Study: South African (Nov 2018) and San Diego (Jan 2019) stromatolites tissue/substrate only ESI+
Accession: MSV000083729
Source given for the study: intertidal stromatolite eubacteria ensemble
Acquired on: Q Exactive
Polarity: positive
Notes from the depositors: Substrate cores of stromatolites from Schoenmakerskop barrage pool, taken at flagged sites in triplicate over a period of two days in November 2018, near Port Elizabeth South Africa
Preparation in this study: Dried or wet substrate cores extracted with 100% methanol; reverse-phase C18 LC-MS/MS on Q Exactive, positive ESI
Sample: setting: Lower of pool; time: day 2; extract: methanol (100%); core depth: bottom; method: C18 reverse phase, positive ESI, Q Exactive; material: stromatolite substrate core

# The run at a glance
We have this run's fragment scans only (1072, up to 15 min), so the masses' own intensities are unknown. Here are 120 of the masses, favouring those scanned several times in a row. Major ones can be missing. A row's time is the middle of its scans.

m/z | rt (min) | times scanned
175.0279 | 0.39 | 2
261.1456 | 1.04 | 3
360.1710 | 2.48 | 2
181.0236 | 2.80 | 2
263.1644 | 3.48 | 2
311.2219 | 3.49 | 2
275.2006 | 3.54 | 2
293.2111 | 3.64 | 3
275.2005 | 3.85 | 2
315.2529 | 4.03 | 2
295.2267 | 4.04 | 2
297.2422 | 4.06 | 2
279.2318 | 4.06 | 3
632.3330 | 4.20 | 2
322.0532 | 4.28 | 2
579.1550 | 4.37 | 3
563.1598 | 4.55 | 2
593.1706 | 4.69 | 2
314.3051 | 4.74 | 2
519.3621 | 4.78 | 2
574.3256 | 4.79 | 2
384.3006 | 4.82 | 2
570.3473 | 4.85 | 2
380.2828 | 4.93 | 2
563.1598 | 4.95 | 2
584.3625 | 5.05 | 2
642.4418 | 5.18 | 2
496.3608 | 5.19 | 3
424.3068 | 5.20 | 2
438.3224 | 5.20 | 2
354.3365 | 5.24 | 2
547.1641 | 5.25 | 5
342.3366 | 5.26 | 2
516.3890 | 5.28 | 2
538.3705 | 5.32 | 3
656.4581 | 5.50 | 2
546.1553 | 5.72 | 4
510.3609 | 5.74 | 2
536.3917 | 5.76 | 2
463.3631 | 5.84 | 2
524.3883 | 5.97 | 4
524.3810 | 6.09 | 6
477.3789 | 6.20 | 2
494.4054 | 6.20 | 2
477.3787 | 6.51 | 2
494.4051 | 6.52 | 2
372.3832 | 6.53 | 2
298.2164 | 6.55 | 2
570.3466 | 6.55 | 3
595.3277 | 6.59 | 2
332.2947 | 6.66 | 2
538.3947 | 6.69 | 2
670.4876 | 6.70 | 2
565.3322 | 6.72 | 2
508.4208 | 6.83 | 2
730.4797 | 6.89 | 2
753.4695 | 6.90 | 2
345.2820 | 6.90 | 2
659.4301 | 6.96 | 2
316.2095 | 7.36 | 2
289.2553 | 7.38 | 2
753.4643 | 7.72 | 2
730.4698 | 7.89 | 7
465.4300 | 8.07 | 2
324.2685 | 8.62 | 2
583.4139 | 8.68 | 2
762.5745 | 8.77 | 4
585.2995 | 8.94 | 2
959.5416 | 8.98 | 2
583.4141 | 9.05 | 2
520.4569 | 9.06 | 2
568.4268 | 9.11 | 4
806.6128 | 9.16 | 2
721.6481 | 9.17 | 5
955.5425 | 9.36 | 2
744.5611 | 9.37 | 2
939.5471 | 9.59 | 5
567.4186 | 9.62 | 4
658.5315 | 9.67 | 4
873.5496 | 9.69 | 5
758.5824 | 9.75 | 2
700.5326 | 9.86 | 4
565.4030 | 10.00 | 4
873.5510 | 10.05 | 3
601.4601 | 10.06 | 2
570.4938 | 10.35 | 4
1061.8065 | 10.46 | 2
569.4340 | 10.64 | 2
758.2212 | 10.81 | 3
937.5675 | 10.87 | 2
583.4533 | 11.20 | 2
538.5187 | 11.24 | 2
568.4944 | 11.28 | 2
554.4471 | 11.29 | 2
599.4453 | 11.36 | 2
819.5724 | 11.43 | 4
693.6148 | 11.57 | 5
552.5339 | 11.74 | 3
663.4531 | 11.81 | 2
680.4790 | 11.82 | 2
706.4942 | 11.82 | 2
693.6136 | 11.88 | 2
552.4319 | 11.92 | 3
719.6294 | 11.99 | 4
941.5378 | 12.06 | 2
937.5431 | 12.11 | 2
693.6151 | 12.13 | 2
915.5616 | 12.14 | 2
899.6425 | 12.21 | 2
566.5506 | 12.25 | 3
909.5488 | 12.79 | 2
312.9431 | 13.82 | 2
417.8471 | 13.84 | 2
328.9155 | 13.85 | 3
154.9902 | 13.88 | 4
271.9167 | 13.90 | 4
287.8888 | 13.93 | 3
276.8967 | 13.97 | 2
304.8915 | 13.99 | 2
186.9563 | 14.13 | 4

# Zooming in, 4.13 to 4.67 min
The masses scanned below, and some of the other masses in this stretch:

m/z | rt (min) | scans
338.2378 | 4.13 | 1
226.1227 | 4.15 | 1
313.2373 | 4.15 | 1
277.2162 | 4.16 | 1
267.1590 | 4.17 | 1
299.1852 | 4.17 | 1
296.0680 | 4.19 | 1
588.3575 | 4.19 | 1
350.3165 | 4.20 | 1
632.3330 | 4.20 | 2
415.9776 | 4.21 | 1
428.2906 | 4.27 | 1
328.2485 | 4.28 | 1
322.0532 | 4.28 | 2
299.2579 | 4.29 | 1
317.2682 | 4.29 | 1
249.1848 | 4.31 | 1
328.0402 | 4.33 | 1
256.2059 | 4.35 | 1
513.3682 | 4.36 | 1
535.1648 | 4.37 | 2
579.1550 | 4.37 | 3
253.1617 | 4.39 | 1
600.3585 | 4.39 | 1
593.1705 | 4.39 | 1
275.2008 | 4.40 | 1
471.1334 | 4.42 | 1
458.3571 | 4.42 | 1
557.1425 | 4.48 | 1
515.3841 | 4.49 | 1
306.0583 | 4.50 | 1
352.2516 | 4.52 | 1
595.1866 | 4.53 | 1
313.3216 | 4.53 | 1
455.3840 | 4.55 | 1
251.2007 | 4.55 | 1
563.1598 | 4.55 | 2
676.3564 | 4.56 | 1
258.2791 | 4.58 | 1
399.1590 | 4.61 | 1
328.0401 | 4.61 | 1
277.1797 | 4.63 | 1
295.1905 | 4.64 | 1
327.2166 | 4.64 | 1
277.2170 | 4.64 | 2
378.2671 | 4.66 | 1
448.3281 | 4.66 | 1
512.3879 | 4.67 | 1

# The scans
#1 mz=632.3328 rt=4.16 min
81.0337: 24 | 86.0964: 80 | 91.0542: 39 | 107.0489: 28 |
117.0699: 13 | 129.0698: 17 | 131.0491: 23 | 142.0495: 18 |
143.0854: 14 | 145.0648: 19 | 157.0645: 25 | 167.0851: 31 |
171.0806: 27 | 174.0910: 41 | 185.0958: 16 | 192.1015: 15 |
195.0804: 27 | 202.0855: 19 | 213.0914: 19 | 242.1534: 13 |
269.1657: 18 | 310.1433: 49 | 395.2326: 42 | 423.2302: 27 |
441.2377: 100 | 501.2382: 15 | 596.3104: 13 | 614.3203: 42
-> Precursor loses H2O to 614.3203, 2 H2O to 596.3104. Candidate ion formulas, none certain: C36H46N3O7+ 0.55. If right, neutral C36H45N3O7, [M+H]+. Under C36H46N3O7+: fragments: 614.3203 C36H44N3O6+, 596.3104 C36H42N3O5+, 501.2382 C30H33N2O5+, 441.2377 C25H33N2O5+, 395.2326 C24H31N2O3+, 310.1433 C19H20NO3+, 269.1657 C17H21N2O+, 242.1534 C16H20NO+, 213.0914 C14H13O2+, 202.0855 C12H12NO2+, 195.0804 C14H11O+, 192.1015 C11H14NO2+, 185.0958 C13H13O+, 174.0910 C11H12NO+, 171.0806 C12H11O+, 167.0851 C13H11+, 157.0645 C11H9O+, 145.0648 C10H9O+, 143.0854 C11H11+, 142.0495 C6H8NO3+, 131.0491 C9H7O+, 129.0698 C10H9+, 117.0699 C9H9+, 107.0489 C7H7O+, 91.0542 C7H7+, 86.0964 C5H12N+, 81.0337 C5H5O+. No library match.

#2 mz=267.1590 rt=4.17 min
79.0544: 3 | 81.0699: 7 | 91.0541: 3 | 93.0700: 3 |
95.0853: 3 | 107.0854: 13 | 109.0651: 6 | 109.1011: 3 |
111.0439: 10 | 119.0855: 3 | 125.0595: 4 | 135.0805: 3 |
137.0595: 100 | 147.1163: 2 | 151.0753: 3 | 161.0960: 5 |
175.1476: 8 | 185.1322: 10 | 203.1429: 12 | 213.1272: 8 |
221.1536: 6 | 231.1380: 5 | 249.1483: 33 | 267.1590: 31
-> Ion formula C15H23O4+; adduct and structure open.
Annotated peaks: 81.0699 C6H9+ loss of C9H14O4 | 107.0854 C8H11+ loss of C7H12O4 | 109.0651 C7H9O+ loss of C8H14O3 | 111.0439 C6H7O2+ loss of C9H16O2 | 125.0595 C7H9O2+ loss of C8H14O2 | 137.0595 C8H9O2+ loss of C7H14O2 | 161.0960 C11H13O+ loss of C4H10O3 | 175.1476 C13H19+ loss of C2H4O4 | 185.1322 C14H17+ | 203.1429 C14H19O+ loss of CH2O2 + H2O | 213.1272 C15H17O+ loss of 3 H2O | 221.1536 C14H21O2+ loss of CH2O2 | 231.1380 C15H19O2+ loss of 2 H2O | 249.1483 C15H21O3+ loss of H2O | 267.1590 C15H23O4+ precursor

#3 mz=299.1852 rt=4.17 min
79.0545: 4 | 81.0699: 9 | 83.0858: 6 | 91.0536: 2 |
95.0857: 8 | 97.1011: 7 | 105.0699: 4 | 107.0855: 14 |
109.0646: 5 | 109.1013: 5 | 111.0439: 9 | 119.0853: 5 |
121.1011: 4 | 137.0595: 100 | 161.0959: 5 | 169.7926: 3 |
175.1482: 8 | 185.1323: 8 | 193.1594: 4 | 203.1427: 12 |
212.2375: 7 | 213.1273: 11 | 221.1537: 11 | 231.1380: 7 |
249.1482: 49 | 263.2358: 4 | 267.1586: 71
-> Likely formula C16H26O5 ([M+H]+, ion C16H27O5+).
Structure candidates for C16H26O5 [M+H]+, most likely first: 0.13 9-(2-methoxy-3,4-dimethyl-5-oxofuran-2-yl)nonanoic acid, COC1(CCCCCCCCC(=O)O)OC(=O)C(C)=C1C (in silico) | 0.87 other
Annotated peaks: 81.0699 C6H9+ | 83.0858 C6H11+ | 95.0857 C7H11+ | 97.1011 C7H13+ | 105.0699 C8H9+ loss of C8H18O5 | 107.0855 C8H11+ loss of C8H16O5 | 109.0646 C7H9O+ loss of C9H18O4 | 109.1013 C8H13+ loss of C8H14O5 | 111.0439 C6H7O2+ loss of C10H20O3 | 119.0853 C9H11+ loss of C7H16O5 | 137.0595 C8H9O2+ loss of C8H18O3 | 161.0959 C11H13O+ | 175.1482 C13H19+ loss of C3H8O5 | 185.1323 C14H17+ | 193.1594 C13H21O+ loss of C3H6O4 | 203.1427 C14H19O+ | 213.1273 C15H17O+ | 221.1537 C14H21O2+ loss of C2H6O3 | 231.1380 C15H19O2+ | 249.1482 C15H21O3+ | 267.1586 C15H23O4+ loss of CH4O

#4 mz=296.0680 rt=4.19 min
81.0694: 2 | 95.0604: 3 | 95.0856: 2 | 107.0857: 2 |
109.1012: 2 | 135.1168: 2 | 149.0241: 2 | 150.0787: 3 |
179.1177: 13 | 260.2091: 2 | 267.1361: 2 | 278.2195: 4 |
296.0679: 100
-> Ion formula C18H11NNaO2+; adduct and structure open. Another ion of the same compound would help confirm this.

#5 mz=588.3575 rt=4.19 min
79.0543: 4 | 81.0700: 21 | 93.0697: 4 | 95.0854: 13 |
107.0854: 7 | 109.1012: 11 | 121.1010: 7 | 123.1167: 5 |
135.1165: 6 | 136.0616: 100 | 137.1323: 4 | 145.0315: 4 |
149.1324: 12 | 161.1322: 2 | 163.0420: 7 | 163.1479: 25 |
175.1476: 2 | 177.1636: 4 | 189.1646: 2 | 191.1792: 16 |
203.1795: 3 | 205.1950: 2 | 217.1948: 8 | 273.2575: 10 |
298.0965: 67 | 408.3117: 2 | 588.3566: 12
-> Small ions: 163.1479 C12H19+, 149.1324 C11H17+, 136.0616 C5H6N5+, 135.1165 C10H15+, 121.1010 C9H13+, 109.1012 C8H13+, 107.0854 C8H11+, 95.0854 C7H11+, 81.0700 C6H9+. Often a marker: 136.0616 (protonated adenine); isomers are possible. Candidate ion formulas, none certain: C31H50N5O4S+ 0.33. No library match.

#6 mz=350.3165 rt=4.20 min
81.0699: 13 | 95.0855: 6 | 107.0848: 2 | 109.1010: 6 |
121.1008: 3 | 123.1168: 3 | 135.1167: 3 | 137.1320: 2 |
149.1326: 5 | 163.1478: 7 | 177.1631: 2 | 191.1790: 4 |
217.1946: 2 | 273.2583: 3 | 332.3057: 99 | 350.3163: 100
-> Likely formula C21H39N3O ([M+H]+, ion C21H40N3O+). Class: Prenol lipids.
Annotated peaks: 81.0699 C6H9+ | 95.0855 C7H11+ | 109.1010 C8H13+ | 149.1326 C11H17+ | 163.1478 C12H19+ loss of C9H21N3O | 191.1790 C14H23+ loss of C7H17N3O | 332.3057 C21H38N3+ loss of H2O | 350.3163 C21H40N3O+ precursor

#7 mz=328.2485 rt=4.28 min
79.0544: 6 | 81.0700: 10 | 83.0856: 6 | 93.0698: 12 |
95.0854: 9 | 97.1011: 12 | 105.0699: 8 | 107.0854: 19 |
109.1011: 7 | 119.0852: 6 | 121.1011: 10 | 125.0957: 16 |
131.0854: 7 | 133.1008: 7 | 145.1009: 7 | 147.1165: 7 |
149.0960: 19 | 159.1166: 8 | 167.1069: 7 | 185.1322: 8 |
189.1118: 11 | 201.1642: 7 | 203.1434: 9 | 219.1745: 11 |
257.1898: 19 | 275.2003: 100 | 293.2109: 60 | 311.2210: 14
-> Ion formula C18H34NO4+; adduct and structure open.
Annotated peaks: 79.0544 C6H7+ | 81.0700 C6H9+ | 83.0856 C6H11+ | 93.0698 C7H9+ | 95.0854 C7H11+ | 97.1011 C7H13+ | 105.0699 C8H9+ | 107.0854 C8H11+ | 109.1011 C8H13+ | 119.0852 C9H11+ | 121.1011 C9H13+ | 125.0957 C8H13O+ | 131.0854 C10H11+ | 133.1008 C10H13+ | 145.1009 C11H13+ | 147.1165 C11H15+ | 149.0960 C10H13O+ | 159.1166 C12H15+ | 167.1069 C10H15O2+ loss of C8H19NO2 | 189.1118 C9H17O4+ loss of C9H17N | 201.1642 C15H21+ | 219.1745 C15H23O+ | 257.1898 C18H25O+ | 275.2003 C18H27O2+ loss of 2 H2O + NH3 | 293.2109 C18H29O3+ loss of H2O + NH3 | 311.2210 C18H31O4+ loss of NH3

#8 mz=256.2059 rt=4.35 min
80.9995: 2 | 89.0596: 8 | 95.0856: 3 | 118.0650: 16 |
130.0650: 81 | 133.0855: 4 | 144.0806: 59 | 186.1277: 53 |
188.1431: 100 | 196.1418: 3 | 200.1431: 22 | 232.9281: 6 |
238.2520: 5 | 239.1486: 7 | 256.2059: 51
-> Ion formula C18H26N+; adduct and structure open.
Annotated peaks: 118.0650 C8H8N+ loss of C10H18 | 130.0650 C9H8N+ loss of C9H18 | 144.0806 C10H10N+ loss of C8H16 | 186.1277 C13H16N+ loss of C5H10 | 188.1431 C13H18N+ loss of C5H8 | 200.1431 C14H18N+ loss of C4H8 | 256.2059 C18H26N+ precursor

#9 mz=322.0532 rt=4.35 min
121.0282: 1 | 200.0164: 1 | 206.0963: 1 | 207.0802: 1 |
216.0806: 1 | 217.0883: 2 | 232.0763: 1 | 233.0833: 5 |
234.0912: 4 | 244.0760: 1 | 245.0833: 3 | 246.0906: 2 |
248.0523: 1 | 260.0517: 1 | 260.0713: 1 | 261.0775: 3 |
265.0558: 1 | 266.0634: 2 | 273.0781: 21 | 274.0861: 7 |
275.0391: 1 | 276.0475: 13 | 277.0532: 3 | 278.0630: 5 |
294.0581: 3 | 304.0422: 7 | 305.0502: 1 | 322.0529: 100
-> Likely formula C18H11NO3S ([M+H]+, ion C18H12NO3S+).
Annotated peaks: 121.0282 C7H5O2+ | 200.0164 C11H6NOS+ loss of C7H6O2 | 206.0963 C15H12N+ loss of C3O3S | 207.0802 C15H11O+ loss of C3HNO2S | 217.0883 C16H11N+• | 232.0763 C16H10NO+ loss of C2H2O2S | 233.0833 C16H11NO+• | 234.0912 C16H12NO+ loss of C2O2S | 245.0833 C17H11NO+• | 246.0906 C17H12NO+ loss of CO2S | 248.0523 C16H10NS+ loss of C2H2O3 | 260.0517 C17H10NS+ loss of CH2O3 | 260.0713 C17H10NO2+ loss of CH2OS | 261.0775 C17H11NO2+• | 266.0634 C16H12NOS+ loss of C2O2 | 273.0781 C18H11NO2+• | 274.0861 C18H12NO2+ loss of OS | 276.0475 C17H10NOS+ loss of CH2O2 | 278.0630 C17H12NOS+ loss of CO2 | 294.0581 C17H12NO2S+ loss of CO | 304.0422 C18H10NO2S+ loss of H2O | 322.0529 C18H12NO3S+ precursor

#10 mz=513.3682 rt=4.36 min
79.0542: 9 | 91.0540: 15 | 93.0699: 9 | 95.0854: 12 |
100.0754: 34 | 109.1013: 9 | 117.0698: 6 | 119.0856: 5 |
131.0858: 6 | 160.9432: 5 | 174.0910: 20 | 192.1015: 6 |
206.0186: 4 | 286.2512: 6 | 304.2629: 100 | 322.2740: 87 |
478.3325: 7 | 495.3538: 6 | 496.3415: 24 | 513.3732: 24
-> Ion formula probably C31H49N2O4+.
Annotated peaks: 79.0542 C6H7+ | 91.0540 C7H7+ | 93.0699 C7H9+ | 95.0854 C7H11+ | 100.0754 C5H10NO+ | 109.1013 C8H13+ | 117.0698 C9H9+ | 119.0856 C9H11+ | 131.0858 C10H11+ | 174.0910 C11H12NO+ | 192.1015 C11H14NO2+ | 304.2629 C20H34NO+ | 322.2740 C20H36NO2+ loss of C11H13NO2 | 478.3325 C31H44NO3+ loss of H2O + NH3 | 496.3415 C31H46NO4+ loss of NH3 | 513.3732 C31H49N2O4+ precursor

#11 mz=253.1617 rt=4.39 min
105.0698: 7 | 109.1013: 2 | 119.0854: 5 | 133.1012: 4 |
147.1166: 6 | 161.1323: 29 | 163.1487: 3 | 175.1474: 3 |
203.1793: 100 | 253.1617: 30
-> Ion formula C15H25OS+; adduct and structure open.
Annotated peaks: 105.0698 C8H9+ loss of C7H16OS | 119.0854 C9H11+ loss of C6H14OS | 147.1166 C11H15+ loss of C4H10OS | 161.1323 C12H17+ loss of C3H8OS | 203.1793 C15H23+ loss of H2OS | 253.1617 C15H25OS+ precursor

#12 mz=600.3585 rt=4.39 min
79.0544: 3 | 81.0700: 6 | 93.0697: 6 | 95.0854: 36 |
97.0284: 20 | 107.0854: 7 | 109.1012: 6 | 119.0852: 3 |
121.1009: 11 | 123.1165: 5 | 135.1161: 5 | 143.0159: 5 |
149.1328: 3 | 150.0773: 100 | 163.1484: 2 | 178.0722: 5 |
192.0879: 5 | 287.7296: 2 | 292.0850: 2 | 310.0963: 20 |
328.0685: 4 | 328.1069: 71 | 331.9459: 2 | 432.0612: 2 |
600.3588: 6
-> Small ions: 150.0773 C6H8N5+, 135.1161 C10H15+, 121.1009 C9H13+, 109.1012 C8H13+, 107.0854 C8H11+, 97.0284 C5H5O2+, 95.0854 C7H11+, 93.0697 C7H9+, 81.0700 C6H9+. No formula scored well. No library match.

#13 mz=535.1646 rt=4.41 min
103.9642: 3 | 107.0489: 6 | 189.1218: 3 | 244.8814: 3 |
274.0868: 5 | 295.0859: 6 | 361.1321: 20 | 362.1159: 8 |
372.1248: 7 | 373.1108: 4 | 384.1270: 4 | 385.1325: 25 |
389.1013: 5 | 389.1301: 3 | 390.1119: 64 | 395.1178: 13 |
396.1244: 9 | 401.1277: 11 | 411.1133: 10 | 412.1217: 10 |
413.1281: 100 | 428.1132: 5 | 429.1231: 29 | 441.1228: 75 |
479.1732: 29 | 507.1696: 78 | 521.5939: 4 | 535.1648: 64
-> Likely formula C35H22N2O4 ([M+H]+, ion C35H23N2O4+).
Structure candidates for C35H22N2O4 [M+H]+, most likely first: 0.14 O=C1C(=Cc2ccc(O)cc2)c2[nH]c3ccccc3c2C1=C1C(=O)C(c2ccc(O)cc2)c2[nH]c3ccccc3c21 (in silico) | 0.86 other
Annotated peaks: 107.0489 C7H7O+ | 274.0868 C18H12NO2+ | 295.0859 C20H11N2O+ | 361.1321 C25H17N2O+ loss of C10H6O3 | 362.1159 C25H16NO2+ loss of C10H7NO2 | 385.1325 C27H17N2O+ loss of C8H6O3 | 390.1119 C26H16NO3+ loss of C9H7NO | 395.1178 C28H15N2O+ loss of C7H8O3 | 396.1244 C25H18NO4+ loss of C10H5N | 401.1277 C27H17N2O2+ loss of C8H6O2 | 411.1133 C28H15N2O2+ loss of C7H8O2 | 413.1281 C28H17N2O2+ loss of C7H6O2 | 429.1231 C28H17N2O3+ loss of C7H6O | 441.1228 C29H17N2O3+ loss of C6H6O | 479.1732 C33H23N2O2+ loss of C2O2 | 507.1696 C34H23N2O3+ loss of CO | 535.1648 C35H23N2O4+ precursor

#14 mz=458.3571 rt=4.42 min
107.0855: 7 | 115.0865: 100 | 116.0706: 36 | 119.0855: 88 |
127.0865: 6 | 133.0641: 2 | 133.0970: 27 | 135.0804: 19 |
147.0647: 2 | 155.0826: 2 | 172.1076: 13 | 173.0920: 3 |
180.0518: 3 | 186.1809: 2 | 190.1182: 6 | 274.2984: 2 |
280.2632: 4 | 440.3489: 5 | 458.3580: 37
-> Likely formula C24H47N3O5 ([M+H]+, ion C24H48N3O5+). Class: Carboxylic acids and derivatives.
Structure candidates for C24H47N3O5 [M+H]+, most likely first: 0.22 CCCCCCCCCCCCCCC(O)CC(=O)NCC(=O)NC(CCCN)C(=O)O (in silico) | 0.78 other
Annotated peaks: 107.0855 C8H11+ | 115.0865 C5H11N2O+ | 116.0706 C5H10NO2+ | 119.0855 C9H11+ | 127.0865 C6H11N2O+ | 133.0970 C5H13N2O2+ | 135.0804 C9H11O+ | 172.1076 C7H14N3O2+ | 190.1182 C7H16N3O3+ | 440.3489 C24H46N3O4+ loss of H2O | 458.3580 C24H48N3O5+ precursor

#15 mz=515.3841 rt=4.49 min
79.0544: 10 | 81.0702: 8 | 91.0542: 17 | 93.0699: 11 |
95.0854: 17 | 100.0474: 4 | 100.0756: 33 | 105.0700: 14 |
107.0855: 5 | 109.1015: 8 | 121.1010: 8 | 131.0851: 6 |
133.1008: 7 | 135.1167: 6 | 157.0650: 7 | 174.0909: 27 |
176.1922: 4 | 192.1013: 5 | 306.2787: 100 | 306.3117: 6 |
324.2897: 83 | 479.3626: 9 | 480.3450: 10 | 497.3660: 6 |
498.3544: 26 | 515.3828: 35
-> Ion formula C31H51N2O4+; adduct and structure open.
Annotated peaks: 79.0544 C6H7+ | 81.0702 C6H9+ | 91.0542 C7H7+ | 93.0699 C7H9+ | 95.0854 C7H11+ | 100.0756 C5H10NO+ | 105.0700 C8H9+ | 107.0855 C8H11+ | 109.1015 C8H13+ | 121.1010 C9H13+ | 131.0851 C10H11+ | 133.1008 C10H13+ | 135.1167 C10H15+ | 157.0650 C11H9O+ | 174.0909 C11H12NO+ | 192.1013 C11H14NO2+ | 306.2787 C20H36NO+ | 324.2897 C20H38NO2+ loss of C11H13NO2 | 479.3626 C31H47N2O2+ loss of 2 H2O | 480.3450 C31H46NO3+ loss of H2O + NH3 | 515.3828 C31H51N2O4+ precursor

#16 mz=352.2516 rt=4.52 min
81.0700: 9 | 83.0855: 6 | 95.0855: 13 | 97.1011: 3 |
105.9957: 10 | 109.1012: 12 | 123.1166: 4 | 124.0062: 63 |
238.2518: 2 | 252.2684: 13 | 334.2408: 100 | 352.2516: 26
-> Likely formula C17H37NO4S ([M+H]+, ion C17H38NO4S+). Class: Organic sulfonic acids and derivatives.
Annotated peaks: 81.0700 C6H9+ | 83.0855 C6H11+ | 95.0855 C7H11+ | 105.9957 C2H4NO2S+ | 109.1012 C8H13+ | 124.0062 C2H6NO3S+ | 252.2684 C17H34N+ | 334.2408 C17H36NO3S+ loss of H2O | 352.2516 C17H38NO4S+ precursor

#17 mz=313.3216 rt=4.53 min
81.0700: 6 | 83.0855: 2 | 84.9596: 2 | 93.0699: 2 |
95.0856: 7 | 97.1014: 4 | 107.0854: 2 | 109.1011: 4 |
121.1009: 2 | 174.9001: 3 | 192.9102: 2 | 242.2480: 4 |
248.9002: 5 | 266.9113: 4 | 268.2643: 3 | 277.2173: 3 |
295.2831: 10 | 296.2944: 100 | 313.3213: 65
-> Likely formula C19H40N2O ([M+H]+, ion C19H41N2O+).
Annotated peaks: 81.0700 C6H9+ | 95.0856 C7H11+ | 109.1011 C8H13+ | 296.2944 C19H38NO+ loss of NH3 | 313.3213 C19H41N2O+ precursor

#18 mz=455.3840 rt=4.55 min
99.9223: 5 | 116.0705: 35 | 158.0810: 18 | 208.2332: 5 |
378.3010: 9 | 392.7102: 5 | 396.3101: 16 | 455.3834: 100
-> Ion formula C26H51N2O4+; adduct and structure open.
Annotated peaks: 116.0705 C5H10NO2+ | 158.0810 C7H12NO3+ | 378.3010 C23H40NO3+ | 396.3101 C23H42NO4+ loss of C3H9N | 455.3834 C26H51N2O4+ precursor

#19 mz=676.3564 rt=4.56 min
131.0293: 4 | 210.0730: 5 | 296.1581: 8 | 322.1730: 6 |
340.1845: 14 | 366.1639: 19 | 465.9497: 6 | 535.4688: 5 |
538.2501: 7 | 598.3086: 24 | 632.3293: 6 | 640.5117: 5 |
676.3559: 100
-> Precursor loses C6H6 to 598.3086. Candidate ion formulas, none certain: C36H51N3NaO8+ 0.11. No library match.

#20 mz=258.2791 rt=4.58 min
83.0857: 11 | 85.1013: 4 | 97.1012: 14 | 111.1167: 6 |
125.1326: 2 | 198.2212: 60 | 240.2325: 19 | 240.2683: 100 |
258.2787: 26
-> Likely formula C16H35NO ([M+H]+, ion C16H36NO+).
Annotated peaks: 83.0857 C6H11+ | 85.1013 C6H13+ loss of C10H23NO | 97.1012 C7H13+ | 111.1167 C8H15+ | 198.2212 C13H28N+ loss of C3H8O | 240.2683 C16H34N+ loss of H2O | 258.2787 C16H36NO+ precursor

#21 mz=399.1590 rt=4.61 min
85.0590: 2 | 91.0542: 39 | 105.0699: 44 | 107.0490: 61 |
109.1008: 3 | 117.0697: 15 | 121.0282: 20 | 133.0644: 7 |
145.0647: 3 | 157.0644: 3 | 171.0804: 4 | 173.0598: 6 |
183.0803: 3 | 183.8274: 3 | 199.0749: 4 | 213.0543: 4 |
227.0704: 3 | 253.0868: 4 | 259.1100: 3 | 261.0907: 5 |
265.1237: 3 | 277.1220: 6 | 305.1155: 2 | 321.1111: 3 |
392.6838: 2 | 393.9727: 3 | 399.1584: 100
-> Likely formula C26H22O4 ([M+H]+, ion C26H23O4+).
Annotated peaks: 91.0542 C7H7+ | 105.0699 C8H9+ | 107.0490 C7H7O+ | 109.1008 C8H13+ | 117.0697 C9H9+ | 121.0282 C7H5O2+ | 133.0644 C9H9O+ | 145.0647 C10H9O+ | 157.0644 C11H9O+ | 171.0804 C12H11O+ | 173.0598 C11H9O2+ | 183.0803 C13H11O+ | 199.0749 C13H11O2+ | 213.0543 C13H9O3+ loss of C13H14O | 227.0704 C14H11O3+ loss of C12H12O | 253.0868 C16H13O3+ loss of C10H10O | 261.0907 C18H13O2+ loss of C8H10O2 | 277.1220 C19H17O2+ loss of C7H6O2 | 321.1111 C20H17O4+ loss of C6H6 | 399.1584 C26H23O4+ precursor

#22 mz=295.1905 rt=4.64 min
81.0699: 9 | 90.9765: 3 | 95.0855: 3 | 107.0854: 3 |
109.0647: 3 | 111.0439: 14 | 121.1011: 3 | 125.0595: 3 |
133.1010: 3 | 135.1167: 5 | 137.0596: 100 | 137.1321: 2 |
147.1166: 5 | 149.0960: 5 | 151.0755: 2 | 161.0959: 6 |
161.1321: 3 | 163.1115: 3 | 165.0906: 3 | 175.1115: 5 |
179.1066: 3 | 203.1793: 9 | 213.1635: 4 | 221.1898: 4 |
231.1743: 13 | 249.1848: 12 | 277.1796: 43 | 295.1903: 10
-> Ion formula C17H27O4+; adduct and structure open.
Annotated peaks: 81.0699 C6H9+ | 111.0439 C6H7O2+ loss of C11H20O2 | 135.1167 C10H15+ loss of C7H12O4 | 137.0596 C8H9O2+ loss of C9H18O2 | 147.1166 C11H15+ loss of C6H12O4 | 149.0960 C10H13O+ loss of C7H14O3 | 161.0959 C11H13O+ loss of C6H14O3 | 175.1115 C12H15O+ loss of C5H12O3 | 203.1793 C15H23+ loss of C2H4O4 | 213.1635 C16H21+ | 231.1743 C16H23O+ loss of CH2O2 + H2O | 249.1848 C16H25O2+ loss of CH2O2 | 277.1796 C17H25O3+ loss of H2O | 295.1903 C17H27O4+ precursor

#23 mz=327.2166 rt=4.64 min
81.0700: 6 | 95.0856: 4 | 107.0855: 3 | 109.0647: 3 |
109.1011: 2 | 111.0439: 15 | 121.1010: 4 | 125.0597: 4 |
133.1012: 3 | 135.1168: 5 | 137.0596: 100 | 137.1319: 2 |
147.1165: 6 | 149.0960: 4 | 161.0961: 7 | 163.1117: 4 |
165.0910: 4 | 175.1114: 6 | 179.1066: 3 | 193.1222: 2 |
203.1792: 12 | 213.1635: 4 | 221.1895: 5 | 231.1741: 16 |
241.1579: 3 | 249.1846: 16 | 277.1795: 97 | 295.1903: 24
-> Ion formula C18H31O5+; adduct and structure open.
Annotated peaks: 81.0700 C6H9+ | 111.0439 C6H7O2+ | 121.1010 C9H13+ | 135.1168 C10H15+ loss of C8H16O5 | 137.0596 C8H9O2+ loss of C10H22O3 | 147.1165 C11H15+ loss of C7H16O5 | 161.0961 C11H13O+ | 175.1114 C12H15O+ | 203.1792 C15H23+ loss of C3H8O5 | 213.1635 C16H21+ | 221.1895 C15H25O+ loss of C3H6O4 | 231.1741 C16H23O+ | 249.1846 C16H25O2+ loss of C2H6O3 | 277.1795 C17H25O3+ | 295.1903 C17H27O4+ loss of CH4O

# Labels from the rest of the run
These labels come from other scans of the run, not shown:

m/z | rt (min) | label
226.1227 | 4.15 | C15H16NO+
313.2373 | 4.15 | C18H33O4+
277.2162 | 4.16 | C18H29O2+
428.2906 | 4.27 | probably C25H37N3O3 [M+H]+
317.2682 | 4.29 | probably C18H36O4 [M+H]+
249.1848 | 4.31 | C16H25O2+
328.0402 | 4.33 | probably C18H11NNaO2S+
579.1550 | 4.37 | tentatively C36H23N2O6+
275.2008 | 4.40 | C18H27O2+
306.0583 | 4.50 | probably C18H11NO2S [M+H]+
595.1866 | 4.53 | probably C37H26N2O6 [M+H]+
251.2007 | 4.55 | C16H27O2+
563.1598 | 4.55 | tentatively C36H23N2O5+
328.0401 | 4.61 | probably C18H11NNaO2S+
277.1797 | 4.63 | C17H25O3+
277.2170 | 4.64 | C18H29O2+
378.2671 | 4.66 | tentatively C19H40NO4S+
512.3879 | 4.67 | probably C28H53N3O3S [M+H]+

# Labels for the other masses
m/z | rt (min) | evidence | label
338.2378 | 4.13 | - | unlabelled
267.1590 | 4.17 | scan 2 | C15H23O4+
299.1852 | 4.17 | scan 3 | probably C16H26O5 [M+H]+
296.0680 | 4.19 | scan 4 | probably C18H11NNaO2+
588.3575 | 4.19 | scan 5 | unlabelled
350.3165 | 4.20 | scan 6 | probably C21H39N3O [M+H]+
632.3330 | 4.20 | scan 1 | unlabelled
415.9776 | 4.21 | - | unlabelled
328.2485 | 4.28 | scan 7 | C18H34NO4+
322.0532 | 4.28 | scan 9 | probably C18H11NO3S [M+H]+
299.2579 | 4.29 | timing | probably [M+H-H2O]+ of the molecule that gives 317.2682 (C18H36O4)
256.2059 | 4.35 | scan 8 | C18H26N+
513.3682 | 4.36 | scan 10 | tentatively C31H49N2O4+
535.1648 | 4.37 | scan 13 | probably C35H22N2O4 [M+H]+
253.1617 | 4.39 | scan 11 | C15H25OS+
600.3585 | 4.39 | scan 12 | unlabelled
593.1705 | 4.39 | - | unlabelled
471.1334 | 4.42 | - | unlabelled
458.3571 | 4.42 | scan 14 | probably C24H47N3O5 [M+H]+
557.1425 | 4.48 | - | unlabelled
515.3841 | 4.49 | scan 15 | C31H51N2O4+
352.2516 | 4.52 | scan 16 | probably C17H37NO4S [M+H]+
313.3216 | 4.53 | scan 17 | probably C19H40N2O [M+H]+
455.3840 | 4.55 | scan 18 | C26H51N2O4+
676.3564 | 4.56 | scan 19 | unlabelled
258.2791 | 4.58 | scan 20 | probably C16H35NO [M+H]+
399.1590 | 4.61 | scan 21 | probably C26H22O4 [M+H]+
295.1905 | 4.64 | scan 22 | C17H27O4+
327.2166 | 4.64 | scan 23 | C18H31O5+
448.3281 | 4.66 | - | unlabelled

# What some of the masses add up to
- At 4.29 min, 2 masses probably come from one molecule, C18H36O4: 317.2682 [M+H]+ and 299.2579 [M+H-H2O]+.